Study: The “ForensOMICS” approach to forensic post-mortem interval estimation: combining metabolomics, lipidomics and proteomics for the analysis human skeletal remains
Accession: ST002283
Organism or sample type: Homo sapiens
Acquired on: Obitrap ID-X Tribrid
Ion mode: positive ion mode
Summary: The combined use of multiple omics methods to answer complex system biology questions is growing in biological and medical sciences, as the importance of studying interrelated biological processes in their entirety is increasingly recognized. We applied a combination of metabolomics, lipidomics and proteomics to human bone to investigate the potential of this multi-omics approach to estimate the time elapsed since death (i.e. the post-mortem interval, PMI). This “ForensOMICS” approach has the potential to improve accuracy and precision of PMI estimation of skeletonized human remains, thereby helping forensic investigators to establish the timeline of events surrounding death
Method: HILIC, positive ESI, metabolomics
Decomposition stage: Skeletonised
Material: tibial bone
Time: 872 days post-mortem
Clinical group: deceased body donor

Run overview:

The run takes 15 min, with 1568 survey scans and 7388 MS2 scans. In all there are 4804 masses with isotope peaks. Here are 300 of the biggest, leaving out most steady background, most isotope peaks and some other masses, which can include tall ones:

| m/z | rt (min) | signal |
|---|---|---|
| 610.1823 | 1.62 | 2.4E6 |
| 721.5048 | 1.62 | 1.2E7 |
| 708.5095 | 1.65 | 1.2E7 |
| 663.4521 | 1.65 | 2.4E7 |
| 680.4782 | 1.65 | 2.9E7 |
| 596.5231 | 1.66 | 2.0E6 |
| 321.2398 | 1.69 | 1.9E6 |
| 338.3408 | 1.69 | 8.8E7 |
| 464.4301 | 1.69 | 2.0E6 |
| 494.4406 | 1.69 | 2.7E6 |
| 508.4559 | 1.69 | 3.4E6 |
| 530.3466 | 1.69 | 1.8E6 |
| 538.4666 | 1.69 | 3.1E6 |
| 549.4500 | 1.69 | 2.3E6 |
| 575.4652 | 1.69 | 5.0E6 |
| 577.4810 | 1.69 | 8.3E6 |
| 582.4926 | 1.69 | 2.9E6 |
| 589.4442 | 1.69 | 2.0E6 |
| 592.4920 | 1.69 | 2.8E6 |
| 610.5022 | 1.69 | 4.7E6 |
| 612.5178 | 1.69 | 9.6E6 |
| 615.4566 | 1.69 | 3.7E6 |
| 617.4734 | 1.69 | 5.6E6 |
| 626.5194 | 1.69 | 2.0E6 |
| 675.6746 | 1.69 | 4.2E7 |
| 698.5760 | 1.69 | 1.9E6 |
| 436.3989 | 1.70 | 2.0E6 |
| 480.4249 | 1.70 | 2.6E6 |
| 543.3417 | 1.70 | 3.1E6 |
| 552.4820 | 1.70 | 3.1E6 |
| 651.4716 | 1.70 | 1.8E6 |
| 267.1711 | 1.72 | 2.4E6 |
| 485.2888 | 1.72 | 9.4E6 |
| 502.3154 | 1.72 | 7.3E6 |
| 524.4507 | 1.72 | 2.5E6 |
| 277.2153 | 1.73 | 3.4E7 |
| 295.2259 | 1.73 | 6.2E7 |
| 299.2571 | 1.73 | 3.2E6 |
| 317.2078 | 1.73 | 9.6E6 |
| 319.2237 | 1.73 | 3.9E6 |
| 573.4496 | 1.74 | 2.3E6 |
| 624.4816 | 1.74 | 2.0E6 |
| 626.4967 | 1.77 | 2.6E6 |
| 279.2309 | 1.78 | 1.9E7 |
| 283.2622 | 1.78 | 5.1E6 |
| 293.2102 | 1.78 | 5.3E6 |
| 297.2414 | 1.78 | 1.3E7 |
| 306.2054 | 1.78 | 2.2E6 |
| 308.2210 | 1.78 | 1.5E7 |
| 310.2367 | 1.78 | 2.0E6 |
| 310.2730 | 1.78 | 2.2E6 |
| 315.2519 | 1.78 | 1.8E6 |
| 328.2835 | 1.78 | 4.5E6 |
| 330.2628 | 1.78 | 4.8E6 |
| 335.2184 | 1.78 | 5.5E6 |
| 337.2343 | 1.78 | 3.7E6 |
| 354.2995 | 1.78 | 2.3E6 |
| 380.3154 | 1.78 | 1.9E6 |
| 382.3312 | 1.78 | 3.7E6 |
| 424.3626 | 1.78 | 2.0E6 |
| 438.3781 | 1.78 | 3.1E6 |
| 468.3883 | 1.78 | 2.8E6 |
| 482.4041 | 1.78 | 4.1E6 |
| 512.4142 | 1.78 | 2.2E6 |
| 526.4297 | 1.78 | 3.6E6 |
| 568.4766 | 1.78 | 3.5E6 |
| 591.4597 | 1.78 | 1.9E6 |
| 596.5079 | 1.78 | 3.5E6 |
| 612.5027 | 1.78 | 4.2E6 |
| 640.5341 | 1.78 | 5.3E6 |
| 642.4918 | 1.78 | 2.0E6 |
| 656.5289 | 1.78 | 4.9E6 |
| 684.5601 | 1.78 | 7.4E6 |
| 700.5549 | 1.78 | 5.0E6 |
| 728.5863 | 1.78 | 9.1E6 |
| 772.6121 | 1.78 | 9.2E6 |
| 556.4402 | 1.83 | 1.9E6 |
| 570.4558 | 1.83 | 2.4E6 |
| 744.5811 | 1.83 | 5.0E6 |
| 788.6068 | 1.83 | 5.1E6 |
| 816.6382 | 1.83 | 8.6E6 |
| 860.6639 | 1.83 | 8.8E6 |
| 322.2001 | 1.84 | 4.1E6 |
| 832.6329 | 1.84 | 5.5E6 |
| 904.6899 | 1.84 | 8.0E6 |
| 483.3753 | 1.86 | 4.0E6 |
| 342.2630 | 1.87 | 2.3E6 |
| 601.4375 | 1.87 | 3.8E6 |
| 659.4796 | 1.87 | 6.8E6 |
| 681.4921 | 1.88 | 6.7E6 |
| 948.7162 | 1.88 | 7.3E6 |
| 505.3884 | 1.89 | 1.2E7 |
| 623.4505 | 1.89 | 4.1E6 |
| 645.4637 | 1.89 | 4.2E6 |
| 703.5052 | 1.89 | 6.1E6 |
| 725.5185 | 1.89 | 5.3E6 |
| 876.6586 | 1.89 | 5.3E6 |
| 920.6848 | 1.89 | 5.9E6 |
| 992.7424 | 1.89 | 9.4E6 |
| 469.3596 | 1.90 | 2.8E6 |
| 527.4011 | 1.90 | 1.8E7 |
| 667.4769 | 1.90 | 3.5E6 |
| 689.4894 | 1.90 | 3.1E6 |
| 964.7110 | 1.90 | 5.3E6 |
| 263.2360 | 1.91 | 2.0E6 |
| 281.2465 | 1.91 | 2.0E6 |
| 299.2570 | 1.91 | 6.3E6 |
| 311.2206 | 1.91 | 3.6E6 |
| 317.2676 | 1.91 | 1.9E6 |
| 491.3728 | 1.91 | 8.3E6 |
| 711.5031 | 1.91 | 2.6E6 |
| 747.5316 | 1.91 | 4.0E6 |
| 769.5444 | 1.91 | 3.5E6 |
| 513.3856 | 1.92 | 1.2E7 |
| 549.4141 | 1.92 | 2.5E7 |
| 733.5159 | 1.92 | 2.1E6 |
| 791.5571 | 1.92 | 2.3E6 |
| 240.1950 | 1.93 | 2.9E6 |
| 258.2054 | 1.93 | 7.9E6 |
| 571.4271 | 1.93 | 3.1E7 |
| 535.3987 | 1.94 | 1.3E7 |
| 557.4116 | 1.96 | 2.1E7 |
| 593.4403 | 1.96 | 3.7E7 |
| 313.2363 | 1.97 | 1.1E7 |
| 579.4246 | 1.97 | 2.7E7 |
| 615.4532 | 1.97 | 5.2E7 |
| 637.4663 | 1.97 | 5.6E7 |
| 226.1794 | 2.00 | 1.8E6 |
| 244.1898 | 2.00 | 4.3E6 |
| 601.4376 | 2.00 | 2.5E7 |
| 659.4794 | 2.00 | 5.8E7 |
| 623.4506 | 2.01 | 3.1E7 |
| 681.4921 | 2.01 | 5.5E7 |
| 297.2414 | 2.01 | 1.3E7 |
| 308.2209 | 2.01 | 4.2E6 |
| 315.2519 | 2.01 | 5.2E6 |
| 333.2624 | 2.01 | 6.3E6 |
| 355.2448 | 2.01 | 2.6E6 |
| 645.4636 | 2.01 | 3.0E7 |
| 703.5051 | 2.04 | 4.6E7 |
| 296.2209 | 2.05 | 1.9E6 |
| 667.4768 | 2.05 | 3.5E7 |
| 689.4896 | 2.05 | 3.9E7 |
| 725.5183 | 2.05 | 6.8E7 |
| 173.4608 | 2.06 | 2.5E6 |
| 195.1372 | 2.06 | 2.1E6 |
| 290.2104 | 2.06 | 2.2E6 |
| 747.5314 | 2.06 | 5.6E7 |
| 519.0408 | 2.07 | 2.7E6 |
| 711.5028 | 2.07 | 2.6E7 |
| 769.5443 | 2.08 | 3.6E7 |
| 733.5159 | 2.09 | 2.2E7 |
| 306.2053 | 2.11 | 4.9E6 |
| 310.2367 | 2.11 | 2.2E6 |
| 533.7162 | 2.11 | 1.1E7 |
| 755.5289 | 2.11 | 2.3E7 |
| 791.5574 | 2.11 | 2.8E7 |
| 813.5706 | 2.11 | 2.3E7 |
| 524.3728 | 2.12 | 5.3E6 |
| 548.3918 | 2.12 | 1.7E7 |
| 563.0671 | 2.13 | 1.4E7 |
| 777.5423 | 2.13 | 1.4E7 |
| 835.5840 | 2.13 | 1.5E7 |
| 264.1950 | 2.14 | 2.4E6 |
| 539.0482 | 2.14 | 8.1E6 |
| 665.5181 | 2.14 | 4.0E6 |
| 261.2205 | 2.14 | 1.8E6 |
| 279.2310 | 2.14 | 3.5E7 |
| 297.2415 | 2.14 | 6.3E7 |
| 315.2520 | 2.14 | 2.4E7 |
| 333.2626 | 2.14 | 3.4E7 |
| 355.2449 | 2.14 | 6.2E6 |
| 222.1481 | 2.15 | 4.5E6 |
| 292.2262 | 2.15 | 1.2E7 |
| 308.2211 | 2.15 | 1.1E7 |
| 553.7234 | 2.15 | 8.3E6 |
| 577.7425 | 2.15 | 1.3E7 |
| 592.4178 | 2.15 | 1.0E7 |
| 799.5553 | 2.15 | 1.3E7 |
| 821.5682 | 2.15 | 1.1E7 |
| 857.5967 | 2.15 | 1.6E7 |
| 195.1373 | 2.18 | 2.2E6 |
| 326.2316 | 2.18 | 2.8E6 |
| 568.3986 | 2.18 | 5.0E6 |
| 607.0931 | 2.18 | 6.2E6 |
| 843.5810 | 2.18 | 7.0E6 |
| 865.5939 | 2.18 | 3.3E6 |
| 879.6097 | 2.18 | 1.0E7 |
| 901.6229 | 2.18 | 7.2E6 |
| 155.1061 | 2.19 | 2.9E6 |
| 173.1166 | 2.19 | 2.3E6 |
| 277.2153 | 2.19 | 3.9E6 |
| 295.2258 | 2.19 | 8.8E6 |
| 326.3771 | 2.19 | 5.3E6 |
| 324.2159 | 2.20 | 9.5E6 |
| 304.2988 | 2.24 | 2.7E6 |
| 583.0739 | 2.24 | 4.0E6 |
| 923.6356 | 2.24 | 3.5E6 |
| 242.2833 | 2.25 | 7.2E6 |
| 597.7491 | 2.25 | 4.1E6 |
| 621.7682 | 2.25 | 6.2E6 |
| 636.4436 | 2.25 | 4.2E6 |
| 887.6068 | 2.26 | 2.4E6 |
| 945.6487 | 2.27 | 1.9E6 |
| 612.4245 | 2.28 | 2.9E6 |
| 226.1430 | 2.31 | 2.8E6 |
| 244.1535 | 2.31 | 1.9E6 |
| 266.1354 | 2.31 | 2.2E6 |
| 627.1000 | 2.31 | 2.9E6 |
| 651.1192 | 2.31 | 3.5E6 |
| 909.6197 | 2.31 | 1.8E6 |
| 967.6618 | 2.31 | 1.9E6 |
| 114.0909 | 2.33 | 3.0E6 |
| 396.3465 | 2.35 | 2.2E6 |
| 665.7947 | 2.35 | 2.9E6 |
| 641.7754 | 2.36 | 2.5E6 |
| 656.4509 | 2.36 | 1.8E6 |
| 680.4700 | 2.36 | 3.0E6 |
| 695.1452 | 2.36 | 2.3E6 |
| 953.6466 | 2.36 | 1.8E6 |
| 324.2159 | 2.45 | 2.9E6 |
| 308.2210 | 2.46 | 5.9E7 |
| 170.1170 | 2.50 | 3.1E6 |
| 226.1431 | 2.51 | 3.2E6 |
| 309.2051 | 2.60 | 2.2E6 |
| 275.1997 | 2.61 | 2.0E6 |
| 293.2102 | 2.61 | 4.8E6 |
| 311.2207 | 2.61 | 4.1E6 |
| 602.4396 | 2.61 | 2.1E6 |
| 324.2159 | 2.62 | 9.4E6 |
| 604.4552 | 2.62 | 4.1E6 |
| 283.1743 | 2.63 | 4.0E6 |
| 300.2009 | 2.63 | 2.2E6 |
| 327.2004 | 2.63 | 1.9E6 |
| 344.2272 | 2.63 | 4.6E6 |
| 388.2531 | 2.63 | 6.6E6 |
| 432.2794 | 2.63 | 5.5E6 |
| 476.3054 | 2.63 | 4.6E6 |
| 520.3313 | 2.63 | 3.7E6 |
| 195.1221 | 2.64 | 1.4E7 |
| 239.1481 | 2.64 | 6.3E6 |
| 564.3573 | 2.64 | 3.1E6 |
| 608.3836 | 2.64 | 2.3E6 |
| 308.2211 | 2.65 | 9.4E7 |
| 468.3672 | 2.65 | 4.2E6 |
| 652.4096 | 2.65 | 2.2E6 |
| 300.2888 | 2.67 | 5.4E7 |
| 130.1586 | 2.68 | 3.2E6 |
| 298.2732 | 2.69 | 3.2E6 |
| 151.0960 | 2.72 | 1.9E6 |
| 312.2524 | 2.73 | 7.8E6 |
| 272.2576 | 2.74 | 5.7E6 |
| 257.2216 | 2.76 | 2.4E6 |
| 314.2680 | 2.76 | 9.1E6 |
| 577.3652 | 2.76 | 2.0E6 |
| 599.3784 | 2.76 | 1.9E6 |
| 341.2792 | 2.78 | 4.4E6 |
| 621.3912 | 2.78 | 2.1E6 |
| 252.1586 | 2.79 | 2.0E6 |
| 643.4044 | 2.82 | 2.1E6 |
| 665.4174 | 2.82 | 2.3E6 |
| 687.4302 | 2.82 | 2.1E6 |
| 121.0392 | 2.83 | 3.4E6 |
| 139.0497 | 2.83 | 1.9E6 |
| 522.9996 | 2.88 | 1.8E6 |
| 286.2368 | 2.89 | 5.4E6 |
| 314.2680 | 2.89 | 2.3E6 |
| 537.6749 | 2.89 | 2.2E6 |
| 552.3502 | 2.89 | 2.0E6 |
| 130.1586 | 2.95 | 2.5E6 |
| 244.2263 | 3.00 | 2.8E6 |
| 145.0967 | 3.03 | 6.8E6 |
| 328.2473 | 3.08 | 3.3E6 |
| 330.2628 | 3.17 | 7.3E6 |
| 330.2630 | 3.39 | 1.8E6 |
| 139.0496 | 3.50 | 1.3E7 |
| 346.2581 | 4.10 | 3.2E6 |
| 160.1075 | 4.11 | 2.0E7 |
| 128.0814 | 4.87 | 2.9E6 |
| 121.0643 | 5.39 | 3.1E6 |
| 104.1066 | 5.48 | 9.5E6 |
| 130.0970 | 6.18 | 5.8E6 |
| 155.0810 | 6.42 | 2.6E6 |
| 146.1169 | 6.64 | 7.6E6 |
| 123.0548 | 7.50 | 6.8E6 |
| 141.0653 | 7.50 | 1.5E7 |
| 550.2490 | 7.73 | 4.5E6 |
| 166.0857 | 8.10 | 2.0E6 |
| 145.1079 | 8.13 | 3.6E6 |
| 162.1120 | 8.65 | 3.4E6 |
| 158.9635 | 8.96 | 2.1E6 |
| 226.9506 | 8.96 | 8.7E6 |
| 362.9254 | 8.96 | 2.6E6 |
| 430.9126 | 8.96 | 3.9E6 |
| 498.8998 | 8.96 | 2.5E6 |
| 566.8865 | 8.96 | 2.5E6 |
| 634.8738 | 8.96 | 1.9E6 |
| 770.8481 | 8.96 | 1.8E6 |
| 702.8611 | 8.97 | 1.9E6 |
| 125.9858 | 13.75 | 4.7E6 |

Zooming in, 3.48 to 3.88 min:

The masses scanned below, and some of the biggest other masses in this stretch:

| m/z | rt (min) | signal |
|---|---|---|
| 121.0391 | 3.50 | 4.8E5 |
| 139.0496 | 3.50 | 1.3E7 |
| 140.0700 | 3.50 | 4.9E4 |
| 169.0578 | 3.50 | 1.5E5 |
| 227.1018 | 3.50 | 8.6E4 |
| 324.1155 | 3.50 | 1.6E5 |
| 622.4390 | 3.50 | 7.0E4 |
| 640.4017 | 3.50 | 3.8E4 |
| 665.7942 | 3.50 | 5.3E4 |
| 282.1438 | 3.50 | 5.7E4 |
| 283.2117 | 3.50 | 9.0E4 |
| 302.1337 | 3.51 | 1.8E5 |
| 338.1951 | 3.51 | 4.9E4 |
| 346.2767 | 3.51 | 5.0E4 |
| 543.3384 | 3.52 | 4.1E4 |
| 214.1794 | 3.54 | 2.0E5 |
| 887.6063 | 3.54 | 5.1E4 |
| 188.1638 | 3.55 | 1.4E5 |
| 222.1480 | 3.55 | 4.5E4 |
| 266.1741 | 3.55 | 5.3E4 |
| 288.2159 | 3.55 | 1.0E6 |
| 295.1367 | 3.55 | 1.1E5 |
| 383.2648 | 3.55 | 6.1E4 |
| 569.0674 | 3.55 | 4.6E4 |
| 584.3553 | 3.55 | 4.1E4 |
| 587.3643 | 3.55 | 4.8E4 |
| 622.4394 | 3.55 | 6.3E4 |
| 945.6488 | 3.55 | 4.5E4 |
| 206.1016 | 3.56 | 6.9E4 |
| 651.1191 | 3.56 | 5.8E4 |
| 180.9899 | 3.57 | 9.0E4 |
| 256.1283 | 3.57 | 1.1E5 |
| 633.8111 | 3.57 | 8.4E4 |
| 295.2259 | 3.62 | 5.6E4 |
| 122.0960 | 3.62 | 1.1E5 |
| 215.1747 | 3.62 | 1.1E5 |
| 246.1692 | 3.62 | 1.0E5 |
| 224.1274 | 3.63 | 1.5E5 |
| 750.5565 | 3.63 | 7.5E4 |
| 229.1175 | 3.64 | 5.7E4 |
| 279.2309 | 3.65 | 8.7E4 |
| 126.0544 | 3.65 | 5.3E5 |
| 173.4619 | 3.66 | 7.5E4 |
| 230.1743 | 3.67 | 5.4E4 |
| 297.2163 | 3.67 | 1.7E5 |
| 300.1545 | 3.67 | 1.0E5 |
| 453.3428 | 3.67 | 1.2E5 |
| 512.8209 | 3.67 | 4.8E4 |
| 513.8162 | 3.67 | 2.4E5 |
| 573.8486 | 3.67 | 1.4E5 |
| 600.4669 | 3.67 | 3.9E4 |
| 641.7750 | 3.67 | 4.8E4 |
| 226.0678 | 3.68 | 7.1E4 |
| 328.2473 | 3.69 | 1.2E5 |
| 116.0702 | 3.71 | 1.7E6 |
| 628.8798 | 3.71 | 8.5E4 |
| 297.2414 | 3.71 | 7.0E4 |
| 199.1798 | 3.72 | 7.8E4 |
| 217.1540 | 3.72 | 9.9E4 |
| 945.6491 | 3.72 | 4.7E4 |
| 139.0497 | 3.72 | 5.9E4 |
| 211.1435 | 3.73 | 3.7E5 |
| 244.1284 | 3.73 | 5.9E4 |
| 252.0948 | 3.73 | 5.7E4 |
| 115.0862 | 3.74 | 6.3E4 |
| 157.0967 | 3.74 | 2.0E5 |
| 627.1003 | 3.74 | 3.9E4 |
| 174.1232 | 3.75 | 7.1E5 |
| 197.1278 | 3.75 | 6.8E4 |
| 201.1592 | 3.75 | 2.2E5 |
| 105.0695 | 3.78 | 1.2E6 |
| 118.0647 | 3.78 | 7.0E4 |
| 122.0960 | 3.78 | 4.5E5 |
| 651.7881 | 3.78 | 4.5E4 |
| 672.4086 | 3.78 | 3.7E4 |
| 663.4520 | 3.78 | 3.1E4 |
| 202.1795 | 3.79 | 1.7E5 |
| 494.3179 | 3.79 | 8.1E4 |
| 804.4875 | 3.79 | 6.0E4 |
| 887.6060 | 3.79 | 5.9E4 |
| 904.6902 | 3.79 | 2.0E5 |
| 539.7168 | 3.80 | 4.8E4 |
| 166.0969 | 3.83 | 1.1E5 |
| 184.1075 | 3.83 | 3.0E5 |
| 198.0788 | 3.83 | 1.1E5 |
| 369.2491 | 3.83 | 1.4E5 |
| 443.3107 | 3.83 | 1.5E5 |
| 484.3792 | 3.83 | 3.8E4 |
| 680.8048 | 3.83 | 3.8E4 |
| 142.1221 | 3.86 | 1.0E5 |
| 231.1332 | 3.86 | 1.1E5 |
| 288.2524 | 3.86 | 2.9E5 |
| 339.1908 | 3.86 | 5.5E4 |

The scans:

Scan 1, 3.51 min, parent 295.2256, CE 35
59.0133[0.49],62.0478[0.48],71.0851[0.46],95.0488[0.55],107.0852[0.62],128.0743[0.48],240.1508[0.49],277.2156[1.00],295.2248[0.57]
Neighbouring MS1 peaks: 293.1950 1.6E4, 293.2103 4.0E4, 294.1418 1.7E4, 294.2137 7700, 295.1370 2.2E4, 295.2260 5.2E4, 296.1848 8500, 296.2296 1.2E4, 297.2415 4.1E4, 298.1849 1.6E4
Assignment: Composition C18H31O3+; not identified further.

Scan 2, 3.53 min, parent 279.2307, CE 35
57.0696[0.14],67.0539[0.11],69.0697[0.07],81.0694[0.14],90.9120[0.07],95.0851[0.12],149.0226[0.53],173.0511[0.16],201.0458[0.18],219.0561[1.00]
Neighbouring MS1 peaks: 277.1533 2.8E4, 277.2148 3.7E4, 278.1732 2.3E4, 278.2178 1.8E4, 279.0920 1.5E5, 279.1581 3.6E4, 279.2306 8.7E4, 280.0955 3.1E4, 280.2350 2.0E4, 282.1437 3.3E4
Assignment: Composition C18H31O2+; not identified further. A better scan would help confirm this. The spectrum may be mixed.

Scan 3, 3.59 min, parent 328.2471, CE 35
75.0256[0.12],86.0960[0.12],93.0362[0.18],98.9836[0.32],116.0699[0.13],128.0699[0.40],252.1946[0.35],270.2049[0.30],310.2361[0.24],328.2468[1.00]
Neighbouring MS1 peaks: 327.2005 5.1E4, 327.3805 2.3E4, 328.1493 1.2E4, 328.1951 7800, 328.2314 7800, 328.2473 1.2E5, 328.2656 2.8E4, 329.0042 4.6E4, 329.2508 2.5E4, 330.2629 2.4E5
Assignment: Best ion formula, uncertain: C18H34NO4+. A better scan would help confirm this.

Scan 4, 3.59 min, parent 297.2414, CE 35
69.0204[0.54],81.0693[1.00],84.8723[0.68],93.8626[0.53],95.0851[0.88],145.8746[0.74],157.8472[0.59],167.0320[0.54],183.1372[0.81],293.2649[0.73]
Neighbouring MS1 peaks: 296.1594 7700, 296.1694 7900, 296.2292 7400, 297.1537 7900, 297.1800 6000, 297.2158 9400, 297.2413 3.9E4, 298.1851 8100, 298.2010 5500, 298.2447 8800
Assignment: Likely formula C18H32O3 ([M+H]+, ion C18H33O3+). Some main peaks are unassigned, so the spectrum may be mixed.

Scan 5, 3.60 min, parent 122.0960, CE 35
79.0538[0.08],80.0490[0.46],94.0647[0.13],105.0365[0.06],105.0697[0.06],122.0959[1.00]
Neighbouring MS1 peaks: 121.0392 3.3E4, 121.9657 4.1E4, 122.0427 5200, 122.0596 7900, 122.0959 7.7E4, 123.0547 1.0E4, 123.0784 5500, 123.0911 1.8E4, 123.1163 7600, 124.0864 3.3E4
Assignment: Composition C8H12N+; not identified further.

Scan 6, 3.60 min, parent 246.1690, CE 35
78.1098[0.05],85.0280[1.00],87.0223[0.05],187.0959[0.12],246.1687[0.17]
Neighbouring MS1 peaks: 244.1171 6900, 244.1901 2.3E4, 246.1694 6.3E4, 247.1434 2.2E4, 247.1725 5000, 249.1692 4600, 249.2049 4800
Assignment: Assigned product ions: 187.0959 C9H15O4+, 85.0280 C4H5O2+. Best ion formula, uncertain: C12H24NO4+.

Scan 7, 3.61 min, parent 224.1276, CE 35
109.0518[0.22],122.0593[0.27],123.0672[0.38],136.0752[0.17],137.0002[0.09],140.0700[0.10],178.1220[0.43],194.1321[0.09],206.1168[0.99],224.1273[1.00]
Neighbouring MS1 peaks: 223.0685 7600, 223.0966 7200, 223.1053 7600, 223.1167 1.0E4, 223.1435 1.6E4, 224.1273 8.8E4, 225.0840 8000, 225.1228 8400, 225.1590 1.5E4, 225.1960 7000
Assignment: Composition C12H18NO3+; not identified further.

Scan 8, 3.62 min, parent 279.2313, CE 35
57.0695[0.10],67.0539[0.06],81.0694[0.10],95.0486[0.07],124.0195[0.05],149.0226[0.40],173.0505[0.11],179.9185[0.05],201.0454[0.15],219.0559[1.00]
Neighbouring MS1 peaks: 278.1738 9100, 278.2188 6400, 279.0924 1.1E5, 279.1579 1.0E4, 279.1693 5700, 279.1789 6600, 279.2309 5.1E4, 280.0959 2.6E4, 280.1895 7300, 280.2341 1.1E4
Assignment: Composition C18H31O2+; not identified further. A better scan would help confirm this. The spectrum may be mixed.

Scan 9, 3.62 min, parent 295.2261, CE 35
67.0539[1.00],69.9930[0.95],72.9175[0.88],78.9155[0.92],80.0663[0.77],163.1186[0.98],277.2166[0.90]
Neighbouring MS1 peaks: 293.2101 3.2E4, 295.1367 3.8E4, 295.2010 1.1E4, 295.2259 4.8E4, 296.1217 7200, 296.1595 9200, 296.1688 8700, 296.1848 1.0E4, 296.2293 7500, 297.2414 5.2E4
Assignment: Composition C18H31O3+; not identified further. A better scan would help confirm this. The spectrum may be mixed.

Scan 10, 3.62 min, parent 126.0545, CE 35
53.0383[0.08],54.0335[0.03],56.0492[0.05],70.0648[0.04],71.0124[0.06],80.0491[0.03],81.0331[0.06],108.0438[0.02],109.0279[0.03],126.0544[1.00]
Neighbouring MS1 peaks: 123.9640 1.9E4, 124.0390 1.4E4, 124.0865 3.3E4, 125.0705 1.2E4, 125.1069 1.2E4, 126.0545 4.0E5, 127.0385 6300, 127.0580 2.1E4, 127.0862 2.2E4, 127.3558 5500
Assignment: Composition C6H8NO2+; not identified further.

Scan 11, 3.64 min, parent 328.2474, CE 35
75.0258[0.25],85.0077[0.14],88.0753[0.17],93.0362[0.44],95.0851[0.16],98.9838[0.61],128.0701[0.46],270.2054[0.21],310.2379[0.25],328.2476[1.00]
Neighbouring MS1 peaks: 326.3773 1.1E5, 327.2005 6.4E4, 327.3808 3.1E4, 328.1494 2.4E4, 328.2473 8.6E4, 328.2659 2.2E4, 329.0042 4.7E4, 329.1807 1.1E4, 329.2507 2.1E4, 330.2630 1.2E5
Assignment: Best ion formula, uncertain: C18H34NO4+. A better scan would help confirm this.

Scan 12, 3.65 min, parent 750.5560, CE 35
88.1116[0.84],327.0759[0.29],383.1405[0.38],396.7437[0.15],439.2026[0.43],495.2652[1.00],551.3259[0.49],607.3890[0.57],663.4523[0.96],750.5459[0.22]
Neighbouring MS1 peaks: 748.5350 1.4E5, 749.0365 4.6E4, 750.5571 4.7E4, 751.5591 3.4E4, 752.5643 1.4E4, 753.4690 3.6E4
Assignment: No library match. No confident formula.

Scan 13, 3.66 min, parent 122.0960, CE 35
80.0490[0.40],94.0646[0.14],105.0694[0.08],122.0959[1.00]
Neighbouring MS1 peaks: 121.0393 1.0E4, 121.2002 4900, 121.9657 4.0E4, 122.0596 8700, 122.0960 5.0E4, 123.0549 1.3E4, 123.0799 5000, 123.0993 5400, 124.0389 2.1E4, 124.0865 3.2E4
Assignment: Likely formula C8H11N ([M+H]+, ion C8H12N+).
Possible structures for C8H11N [M+H]+ (probability):
- 4,5,6,7-tetrahydro-1H-indole, c1cc2c([nH]1)CCCC2, p=0.14
- none of these, p=0.86

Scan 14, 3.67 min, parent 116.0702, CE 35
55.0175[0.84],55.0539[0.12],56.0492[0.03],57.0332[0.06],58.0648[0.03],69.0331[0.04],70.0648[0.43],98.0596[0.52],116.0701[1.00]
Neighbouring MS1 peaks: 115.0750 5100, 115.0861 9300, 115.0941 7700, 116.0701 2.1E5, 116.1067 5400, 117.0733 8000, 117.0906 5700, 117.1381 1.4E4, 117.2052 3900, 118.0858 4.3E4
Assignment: Likely formula C5H9NO2 ([M+H]+, ion C5H10NO2+).
Possible structures for C5H9NO2 [M+H]+ (probability):
- 5-(hydroxymethyl)pyrrolidin-2-one, O=C1CCC(CO)N1, p=0.07
- 5-iminopentanoic acid, N=CCCCC(=O)O, p=0.04
- none of these, p=0.89

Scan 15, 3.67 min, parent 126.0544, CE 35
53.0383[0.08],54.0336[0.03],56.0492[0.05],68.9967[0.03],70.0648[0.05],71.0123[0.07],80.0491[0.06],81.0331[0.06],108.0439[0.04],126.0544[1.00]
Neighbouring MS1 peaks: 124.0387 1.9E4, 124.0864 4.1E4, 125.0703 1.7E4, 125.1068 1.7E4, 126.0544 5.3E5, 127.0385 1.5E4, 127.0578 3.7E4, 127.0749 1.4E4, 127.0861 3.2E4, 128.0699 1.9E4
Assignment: Composition C6H8NO2+; not identified further.

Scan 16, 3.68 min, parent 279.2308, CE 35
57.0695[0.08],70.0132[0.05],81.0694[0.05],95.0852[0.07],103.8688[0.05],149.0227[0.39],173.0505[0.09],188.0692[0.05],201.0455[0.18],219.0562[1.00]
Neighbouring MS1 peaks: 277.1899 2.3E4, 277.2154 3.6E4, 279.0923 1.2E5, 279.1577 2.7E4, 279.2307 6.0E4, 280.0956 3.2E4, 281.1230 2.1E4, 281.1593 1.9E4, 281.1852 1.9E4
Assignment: Best ion formula, uncertain: C18H31O2+. Another ion of the same compound would help confirm this. Some main peaks are unassigned, so the spectrum may be mixed. The spectrum may be mixed.

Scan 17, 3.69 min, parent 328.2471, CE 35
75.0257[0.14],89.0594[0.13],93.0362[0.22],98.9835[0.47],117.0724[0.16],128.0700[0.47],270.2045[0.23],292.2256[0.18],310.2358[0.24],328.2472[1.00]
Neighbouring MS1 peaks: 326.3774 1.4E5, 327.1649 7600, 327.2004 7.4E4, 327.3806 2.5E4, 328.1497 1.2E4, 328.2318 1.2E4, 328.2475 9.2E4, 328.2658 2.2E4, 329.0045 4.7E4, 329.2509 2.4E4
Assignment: Fragment formulas: 310.2358 C18H32NO3+, 292.2256 C18H30NO2+, 270.2045 C15H28NO3+, 128.0700 C6H10NO2+. Best ion formula, uncertain: C18H34NO4+.

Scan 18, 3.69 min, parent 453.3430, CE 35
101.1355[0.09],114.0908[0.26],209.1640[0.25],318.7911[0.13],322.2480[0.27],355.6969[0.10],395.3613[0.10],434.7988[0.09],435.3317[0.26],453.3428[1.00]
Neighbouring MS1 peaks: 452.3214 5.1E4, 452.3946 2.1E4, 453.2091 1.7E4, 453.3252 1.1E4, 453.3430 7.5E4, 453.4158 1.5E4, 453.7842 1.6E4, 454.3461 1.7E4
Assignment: Composition C24H45N4O4+; not identified further. Likely class: Lactams. A better scan would help confirm this.

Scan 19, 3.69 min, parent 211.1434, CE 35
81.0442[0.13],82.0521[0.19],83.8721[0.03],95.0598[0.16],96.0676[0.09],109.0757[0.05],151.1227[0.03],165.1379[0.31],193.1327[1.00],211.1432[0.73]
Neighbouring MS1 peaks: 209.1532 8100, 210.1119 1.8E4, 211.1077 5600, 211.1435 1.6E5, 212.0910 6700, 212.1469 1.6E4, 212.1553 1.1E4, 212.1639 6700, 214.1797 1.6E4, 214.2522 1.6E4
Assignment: Fragments: 193.1327 C11H17N2O+, 165.1379 C10H17N2+, 109.0757 C6H9N2+, 95.0598 C5H7N2+, 81.0442 C4H5N2+. Likely formula C11H18N2O2 ([M+H]+, ion C11H19N2O2+). Likely class: Fatty Acyls.
Possible structures for C11H18N2O2 [M+H]+ (probability):
- 8-(1H-imidazol-5-yl)octanoic acid, O=C(O)CCCCCCCc1cnc[nH]1, p=0.44
- none of these, p=0.56

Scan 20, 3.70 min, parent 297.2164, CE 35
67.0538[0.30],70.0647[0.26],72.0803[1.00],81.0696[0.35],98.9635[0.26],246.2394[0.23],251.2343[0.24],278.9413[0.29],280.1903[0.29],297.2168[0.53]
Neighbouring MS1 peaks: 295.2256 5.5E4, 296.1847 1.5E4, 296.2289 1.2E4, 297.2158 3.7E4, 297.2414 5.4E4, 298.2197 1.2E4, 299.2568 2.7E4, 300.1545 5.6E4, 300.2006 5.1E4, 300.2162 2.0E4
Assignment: Composition C16H29N2O3+; not identified further. The spectrum may be mixed.

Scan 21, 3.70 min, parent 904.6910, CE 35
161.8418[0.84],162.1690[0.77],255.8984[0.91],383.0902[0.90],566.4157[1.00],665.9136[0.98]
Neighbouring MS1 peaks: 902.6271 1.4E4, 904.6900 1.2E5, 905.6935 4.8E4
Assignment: Best ion formula, uncertain: C46H98NO15+. A better scan would help confirm this. Some main peaks are unassigned, so the spectrum may be mixed.

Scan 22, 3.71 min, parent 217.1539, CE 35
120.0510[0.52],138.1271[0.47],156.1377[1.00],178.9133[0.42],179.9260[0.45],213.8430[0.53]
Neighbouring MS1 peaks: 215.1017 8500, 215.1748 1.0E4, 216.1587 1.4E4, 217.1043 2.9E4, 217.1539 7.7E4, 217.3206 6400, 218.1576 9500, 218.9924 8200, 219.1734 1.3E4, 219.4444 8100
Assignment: Best ion formula, uncertain: C10H21N2O3+.

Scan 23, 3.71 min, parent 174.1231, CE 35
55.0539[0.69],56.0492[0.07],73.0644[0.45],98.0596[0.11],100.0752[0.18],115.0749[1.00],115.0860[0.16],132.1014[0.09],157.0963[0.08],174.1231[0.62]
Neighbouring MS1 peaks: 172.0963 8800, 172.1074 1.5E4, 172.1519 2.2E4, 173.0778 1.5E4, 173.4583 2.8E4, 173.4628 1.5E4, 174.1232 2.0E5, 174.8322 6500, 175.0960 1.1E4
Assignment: Assigned product ions: 115.0749 C6H11O2+, 55.0539 C4H7+. Likely formula C7H15N3O2 ([M+H]+, ion C7H16N3O2+).

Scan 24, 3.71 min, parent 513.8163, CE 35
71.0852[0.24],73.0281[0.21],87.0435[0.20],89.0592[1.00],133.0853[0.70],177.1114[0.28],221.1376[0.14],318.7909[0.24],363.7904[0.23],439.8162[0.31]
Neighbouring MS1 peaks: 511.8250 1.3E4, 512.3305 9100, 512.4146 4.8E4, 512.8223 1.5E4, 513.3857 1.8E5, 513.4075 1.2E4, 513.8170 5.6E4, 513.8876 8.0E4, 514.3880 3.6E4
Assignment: Reads as inorganic or metal-containing ion. A better scan would help confirm this. The spectrum may be mixed.

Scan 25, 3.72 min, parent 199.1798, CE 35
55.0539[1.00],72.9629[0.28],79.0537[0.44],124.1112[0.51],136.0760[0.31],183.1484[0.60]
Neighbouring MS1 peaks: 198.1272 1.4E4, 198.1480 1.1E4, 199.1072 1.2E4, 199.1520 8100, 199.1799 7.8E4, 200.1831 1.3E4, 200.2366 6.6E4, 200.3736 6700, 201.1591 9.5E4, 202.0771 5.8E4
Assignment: Best ion formula, uncertain: C11H23N2O+.
Possible structures for C11H22N2O [M+H]+ (probability):
- COC1CCC2NC(C)C(C)NC2C1, p=0.20
- 2-octylaziridine-1-carboxamide, CCCCCCCCC1CN1C(N)=O, p=0.05
- none of these, p=0.75

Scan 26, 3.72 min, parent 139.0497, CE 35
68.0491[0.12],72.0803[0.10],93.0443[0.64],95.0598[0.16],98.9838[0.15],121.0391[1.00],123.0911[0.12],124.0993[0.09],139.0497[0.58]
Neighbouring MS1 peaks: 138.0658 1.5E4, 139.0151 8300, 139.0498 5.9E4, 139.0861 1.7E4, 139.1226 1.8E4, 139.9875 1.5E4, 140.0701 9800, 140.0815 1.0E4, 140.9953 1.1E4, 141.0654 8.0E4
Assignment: [M+H]+ of C6H6N2O2; best candidate, uncertain: Urocanic acid, O=C(O)C=Cc1cnc[nH]1.
Possible structures for C6H6N2O2 [M+H]+ (probability):
- Urocanic acid, O=C(O)C=Cc1cnc[nH]1, p=0.64
- none of these, p=0.36

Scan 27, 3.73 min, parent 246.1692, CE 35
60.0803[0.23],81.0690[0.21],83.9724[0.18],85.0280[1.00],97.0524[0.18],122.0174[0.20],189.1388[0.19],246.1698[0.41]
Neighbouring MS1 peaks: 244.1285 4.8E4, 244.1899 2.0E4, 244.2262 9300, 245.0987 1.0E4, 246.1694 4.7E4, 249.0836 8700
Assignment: Assigned ions: 85.0280 C4H5O2+, 81.0690 C6H9+, 60.0803 C3H10N+. Best ion formula, uncertain: C12H24NO4+.

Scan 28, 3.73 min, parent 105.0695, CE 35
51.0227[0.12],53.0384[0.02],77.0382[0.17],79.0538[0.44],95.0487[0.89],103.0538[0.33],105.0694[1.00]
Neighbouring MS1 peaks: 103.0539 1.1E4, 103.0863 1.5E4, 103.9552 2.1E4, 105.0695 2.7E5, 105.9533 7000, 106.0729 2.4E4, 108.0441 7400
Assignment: Composition C8H9+; not identified further.

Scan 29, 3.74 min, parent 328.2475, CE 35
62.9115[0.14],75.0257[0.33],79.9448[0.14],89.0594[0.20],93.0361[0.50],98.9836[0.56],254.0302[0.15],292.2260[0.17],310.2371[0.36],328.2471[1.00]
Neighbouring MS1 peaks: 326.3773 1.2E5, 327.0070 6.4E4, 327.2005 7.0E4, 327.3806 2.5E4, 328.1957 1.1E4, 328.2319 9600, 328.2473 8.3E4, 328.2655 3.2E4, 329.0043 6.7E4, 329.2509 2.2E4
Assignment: Best ion formula, uncertain: C18H34NO4+. A better scan would help confirm this.

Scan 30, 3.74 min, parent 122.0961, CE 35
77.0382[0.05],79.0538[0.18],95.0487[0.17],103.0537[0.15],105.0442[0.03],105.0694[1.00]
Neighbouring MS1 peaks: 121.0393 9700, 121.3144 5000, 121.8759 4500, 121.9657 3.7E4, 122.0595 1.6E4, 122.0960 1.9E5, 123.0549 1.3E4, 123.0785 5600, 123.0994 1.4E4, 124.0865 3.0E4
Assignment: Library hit: Phenethylamine; C8H11N; [M+H]+; NCCc1ccccc1.

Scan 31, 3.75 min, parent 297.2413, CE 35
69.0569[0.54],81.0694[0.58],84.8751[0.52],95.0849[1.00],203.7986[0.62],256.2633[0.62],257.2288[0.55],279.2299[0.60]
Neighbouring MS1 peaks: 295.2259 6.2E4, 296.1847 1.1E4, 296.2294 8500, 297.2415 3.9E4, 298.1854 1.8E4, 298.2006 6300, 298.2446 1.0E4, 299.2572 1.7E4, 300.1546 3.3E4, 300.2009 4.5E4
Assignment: Assigned ions: 279.2299 C18H31O2+, 95.0849 C7H11+. Best ion formula, uncertain: C18H33O3+. Some main peaks are unassigned, so the spectrum may be mixed.

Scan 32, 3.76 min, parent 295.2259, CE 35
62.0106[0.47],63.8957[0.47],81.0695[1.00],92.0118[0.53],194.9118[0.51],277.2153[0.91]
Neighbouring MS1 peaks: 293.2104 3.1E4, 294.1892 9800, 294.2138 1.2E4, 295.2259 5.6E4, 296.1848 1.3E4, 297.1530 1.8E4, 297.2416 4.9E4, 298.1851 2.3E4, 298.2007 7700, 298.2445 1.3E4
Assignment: Fragment formulas: 277.2153 C18H29O2+, 81.0695 C6H9+. Composition C18H31O3+; not identified further. Some main peaks are unassigned, so the spectrum may be mixed.

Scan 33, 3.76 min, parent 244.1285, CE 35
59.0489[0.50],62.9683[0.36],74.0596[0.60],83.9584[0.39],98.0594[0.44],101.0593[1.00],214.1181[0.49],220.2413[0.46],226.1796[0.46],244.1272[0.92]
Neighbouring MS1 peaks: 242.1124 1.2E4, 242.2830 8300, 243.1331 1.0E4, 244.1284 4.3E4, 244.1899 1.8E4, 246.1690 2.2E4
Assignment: Best ion formula, uncertain: C10H18N3O4+.

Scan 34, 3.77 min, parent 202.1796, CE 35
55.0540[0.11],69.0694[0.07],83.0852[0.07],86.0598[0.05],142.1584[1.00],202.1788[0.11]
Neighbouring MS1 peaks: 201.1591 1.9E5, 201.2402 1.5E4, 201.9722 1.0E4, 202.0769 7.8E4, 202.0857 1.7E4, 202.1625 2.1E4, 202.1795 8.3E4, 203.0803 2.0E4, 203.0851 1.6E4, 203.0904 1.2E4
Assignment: Peaks explained: 142.1584 C9H20N+, 55.0540 C4H7+. Likely formula C11H23NO2 ([M+H]+, ion C11H24NO2+).

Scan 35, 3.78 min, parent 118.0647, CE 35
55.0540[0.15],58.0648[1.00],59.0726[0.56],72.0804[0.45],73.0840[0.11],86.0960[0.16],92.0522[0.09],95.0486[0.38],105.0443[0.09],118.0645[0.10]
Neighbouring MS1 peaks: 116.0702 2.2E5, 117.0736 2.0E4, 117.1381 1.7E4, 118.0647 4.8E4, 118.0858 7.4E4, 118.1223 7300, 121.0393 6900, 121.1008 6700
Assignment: Composition C8H8N+; not identified further. The spectrum may be mixed.

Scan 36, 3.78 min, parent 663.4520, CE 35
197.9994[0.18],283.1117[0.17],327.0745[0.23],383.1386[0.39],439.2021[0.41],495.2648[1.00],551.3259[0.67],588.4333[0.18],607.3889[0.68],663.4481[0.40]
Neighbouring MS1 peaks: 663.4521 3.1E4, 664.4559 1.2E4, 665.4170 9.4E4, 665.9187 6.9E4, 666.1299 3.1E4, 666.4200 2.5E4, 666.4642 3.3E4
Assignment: [M+H]+ of C42H63O4P; probably Tris(2,4-di-tert-butylphenyl)phosphate, CC(C)(C)c1ccc(OP(=O)(Oc2ccc(C(C)(C)C)cc2C(C)(C)C)Oc2ccc(C(C)(C)C)cc2C(C)(C)C)c(C(C)(C)C)c1 or a near isomer.
Possible structures for C42H63O4P [M+H]+ (probability):
- Tris(2,4-di-tert-butylphenyl)phosphate, CC(C)(C)c1ccc(OP(=O)(Oc2ccc(C(C)(C)C)cc2C(C)(C)C)Oc2ccc(C(C)(C)C)cc2C(C)(C)C)c(C(C)(C)C)c1, p=0.37
- tris(3,5-ditert-butylphenyl) phosphate, CC(C)(C)c1cc(OP(=O)(Oc2cc(C(C)(C)C)cc(C(C)(C)C)c2)Oc2cc(C(C)(C)C)cc(C(C)(C)C)c2)cc(C(C)(C)C)c1, p=0.04
- none of these, p=0.59

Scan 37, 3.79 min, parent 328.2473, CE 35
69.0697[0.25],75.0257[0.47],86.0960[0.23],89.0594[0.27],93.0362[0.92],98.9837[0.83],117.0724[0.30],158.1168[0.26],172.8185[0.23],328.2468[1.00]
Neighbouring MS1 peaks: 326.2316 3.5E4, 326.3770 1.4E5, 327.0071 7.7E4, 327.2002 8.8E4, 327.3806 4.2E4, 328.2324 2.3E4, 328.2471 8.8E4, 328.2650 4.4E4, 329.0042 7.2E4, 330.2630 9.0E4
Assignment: Best ion formula, uncertain: C18H34NO4+. A better scan would help confirm this. Some main peaks are unassigned, so the spectrum may be mixed.

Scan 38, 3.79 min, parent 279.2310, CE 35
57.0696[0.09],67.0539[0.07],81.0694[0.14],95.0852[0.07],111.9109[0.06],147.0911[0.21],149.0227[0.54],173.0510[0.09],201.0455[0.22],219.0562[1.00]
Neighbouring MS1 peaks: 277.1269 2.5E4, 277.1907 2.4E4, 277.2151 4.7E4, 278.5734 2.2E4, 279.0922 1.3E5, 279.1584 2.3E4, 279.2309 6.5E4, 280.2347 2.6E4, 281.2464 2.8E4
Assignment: Composition C18H31O2+; not identified further. Another ion of the same compound would help confirm this. Some main peaks are unassigned, so the spectrum may be mixed. The spectrum may be mixed.

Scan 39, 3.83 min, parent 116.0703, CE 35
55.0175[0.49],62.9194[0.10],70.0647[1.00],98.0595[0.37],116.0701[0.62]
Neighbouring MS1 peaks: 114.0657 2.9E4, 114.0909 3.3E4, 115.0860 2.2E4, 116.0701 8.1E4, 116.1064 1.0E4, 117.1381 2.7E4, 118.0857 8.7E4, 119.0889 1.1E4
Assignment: Peaks explained: 98.0595 C5H8NO+, 70.0647 C4H8N+, 55.0175 C3H3O+. Likely formula C5H9NO2 ([M+H]+, ion C5H10NO2+).
Possible structures for C5H9NO2 [M+H]+ (probability):
- Proline, O=C(O)C1CCCN1, p=0.11
- none of these, p=0.89

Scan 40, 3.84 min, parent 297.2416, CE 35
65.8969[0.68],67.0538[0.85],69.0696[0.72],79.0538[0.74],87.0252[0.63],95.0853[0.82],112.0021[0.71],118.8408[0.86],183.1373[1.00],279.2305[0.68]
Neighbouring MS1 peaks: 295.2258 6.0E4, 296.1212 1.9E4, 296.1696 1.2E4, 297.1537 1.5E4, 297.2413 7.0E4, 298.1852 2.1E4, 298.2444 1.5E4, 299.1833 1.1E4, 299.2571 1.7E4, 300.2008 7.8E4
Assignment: Peaks explained: 279.2305 C18H31O2+, 183.1373 C11H19O2+, 95.0853 C7H11+, 79.0538 C6H7+, 69.0696 C5H9+, 67.0538 C5H7+. Likely formula C18H32O3 ([M+H]+, ion C18H33O3+).

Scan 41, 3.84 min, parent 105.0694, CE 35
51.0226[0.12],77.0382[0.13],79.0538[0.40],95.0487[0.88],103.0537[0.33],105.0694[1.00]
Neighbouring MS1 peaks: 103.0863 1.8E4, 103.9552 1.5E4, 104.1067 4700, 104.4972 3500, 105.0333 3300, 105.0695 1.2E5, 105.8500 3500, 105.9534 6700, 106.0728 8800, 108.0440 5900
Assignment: Comes out with scan 30, and together they fit one molecule, C8H11N, as [M+H]+ there and [M+H-NH3]+ here. The ion is then C8H9+.

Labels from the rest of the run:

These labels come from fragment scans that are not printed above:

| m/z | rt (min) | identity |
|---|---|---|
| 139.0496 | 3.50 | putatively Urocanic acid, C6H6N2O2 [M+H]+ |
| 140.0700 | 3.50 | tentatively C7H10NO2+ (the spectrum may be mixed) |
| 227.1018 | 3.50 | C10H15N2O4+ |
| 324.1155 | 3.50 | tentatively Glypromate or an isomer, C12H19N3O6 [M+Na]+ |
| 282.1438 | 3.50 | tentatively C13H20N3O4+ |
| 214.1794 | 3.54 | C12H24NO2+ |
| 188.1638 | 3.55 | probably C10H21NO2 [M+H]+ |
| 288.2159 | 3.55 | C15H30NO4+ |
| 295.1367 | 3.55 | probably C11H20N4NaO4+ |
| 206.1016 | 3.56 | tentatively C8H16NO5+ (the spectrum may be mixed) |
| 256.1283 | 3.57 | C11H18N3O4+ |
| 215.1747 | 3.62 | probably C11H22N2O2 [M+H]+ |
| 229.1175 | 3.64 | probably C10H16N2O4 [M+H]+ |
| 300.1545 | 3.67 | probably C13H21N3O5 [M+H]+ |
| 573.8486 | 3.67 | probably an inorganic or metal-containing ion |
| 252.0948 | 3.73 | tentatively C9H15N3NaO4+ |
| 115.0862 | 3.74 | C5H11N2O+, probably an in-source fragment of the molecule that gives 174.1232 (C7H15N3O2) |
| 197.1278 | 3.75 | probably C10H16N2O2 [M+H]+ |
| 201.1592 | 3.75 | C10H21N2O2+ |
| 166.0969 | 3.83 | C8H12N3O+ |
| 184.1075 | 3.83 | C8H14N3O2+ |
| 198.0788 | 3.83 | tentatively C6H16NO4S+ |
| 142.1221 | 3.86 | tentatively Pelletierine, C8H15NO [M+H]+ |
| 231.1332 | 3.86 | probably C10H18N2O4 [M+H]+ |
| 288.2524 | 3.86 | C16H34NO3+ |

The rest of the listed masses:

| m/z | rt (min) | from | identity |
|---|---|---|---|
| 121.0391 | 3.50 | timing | probably [M+H-H2O]+ of the molecule that gives 139.0496 (putatively Urocanic acid) |
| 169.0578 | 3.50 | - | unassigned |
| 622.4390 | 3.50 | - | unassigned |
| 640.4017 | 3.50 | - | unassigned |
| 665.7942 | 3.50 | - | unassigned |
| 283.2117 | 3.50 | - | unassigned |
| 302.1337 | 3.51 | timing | probably [M+H]+ of the molecule that gives 324.1155 (tentatively Glypromate or an isomer) |
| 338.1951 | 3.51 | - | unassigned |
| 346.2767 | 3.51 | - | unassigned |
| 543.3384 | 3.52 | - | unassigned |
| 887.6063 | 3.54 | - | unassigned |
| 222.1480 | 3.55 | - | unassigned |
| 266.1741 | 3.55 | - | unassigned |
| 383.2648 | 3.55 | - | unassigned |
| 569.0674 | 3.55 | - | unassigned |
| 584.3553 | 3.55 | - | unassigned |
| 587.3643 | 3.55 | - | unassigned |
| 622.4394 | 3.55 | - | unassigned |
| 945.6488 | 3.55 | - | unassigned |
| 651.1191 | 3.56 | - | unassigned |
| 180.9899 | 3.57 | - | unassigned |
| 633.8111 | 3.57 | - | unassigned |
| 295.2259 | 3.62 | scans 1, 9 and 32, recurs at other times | C18H31O3+ (perhaps background, or a peak's tail) |
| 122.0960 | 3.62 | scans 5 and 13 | probably C8H11N [M+H]+ |
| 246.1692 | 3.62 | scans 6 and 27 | tentatively C12H24NO4+ |
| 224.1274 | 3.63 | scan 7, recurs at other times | C12H18NO3+ (perhaps background, or a peak's tail) |
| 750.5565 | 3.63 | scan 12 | unassigned |
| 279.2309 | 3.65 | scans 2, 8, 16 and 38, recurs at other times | probably C18H31O2+ (the spectrum may be mixed) (perhaps background, or a peak's tail) |
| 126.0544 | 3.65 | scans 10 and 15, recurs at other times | C6H8NO2+ (perhaps background, or a peak's tail) |
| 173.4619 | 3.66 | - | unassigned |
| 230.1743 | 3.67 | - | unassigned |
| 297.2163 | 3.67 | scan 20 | C16H29N2O3+ (the spectrum may be mixed) |
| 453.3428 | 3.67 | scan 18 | probably C24H45N4O4+ |
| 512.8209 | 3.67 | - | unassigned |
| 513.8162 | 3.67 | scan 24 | probably an inorganic or metal-containing ion |
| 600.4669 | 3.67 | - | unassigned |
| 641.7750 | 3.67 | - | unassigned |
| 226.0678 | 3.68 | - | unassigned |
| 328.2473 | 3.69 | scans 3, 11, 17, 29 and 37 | tentatively C18H34NO4+ |
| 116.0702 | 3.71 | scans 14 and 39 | probably C5H9NO2 [M+H]+ |
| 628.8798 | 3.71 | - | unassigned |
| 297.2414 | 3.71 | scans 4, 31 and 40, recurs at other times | probably C18H32O3 [M+H]+ (the spectrum may be mixed) (perhaps background, or a peak's tail) |
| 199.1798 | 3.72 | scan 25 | tentatively C11H23N2O+ |
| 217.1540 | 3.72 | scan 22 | tentatively C10H21N2O3+ |
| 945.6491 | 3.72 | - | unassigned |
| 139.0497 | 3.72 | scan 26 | tentatively Urocanic acid, C6H6N2O2 [M+H]+ |
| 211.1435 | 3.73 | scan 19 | probably C11H18N2O2 [M+H]+ |
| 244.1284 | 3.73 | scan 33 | tentatively C10H18N3O4+ |
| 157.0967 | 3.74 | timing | probably [M+H-NH3]+ of the molecule that gives 174.1232 (C7H15N3O2) |
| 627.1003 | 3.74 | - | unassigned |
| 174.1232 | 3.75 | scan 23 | probably C7H15N3O2 [M+H]+ |
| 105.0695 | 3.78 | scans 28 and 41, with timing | probably [M+H-NH3]+ of the molecule that gives 122.0960 (putatively Phenethylamine) |
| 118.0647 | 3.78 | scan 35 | probably C8H8N+ (the spectrum may be mixed) |
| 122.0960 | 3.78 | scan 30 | putatively Phenethylamine, C8H11N [M+H]+ |
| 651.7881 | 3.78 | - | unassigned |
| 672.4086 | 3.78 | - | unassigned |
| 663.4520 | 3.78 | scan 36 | likely Tris(2,4-di-tert-butylphenyl)phosphate or an isomer, C42H63O4P [M+H]+, usually a lab contaminant |
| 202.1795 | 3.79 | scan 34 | probably C11H23NO2 [M+H]+ |
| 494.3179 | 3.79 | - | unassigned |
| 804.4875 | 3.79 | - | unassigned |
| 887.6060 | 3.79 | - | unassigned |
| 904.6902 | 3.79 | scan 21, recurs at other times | tentatively C46H98NO15+ (the spectrum may be mixed) (perhaps background, or a peak's tail) |
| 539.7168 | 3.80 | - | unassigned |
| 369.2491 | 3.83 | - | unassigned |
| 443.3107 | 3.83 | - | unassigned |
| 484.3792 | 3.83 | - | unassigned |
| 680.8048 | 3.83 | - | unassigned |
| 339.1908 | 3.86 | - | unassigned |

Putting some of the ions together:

- At 3.50 min, 2 masses probably come from one molecule, putatively Urocanic acid (C6H6N2O2): 139.0496 [M+H]+ and 121.0391 [M+H-H2O]+.
- At 3.50 min, 2 masses probably come from one molecule, tentatively Glypromate or an isomer (C12H19N3O6): 324.1155 [M+Na]+ and 302.1337 [M+H]+.
- At 3.75 min, 3 masses probably come from one molecule, C7H15N3O2: 174.1232 [M+H]+, 157.0967 [M+H-NH3]+ and 115.0862 fragment.
- At 3.78 min, 2 masses probably come from one molecule, putatively Phenethylamine (C8H11N): 122.0960 [M+H]+ and 105.0695 [M+H-NH3]+.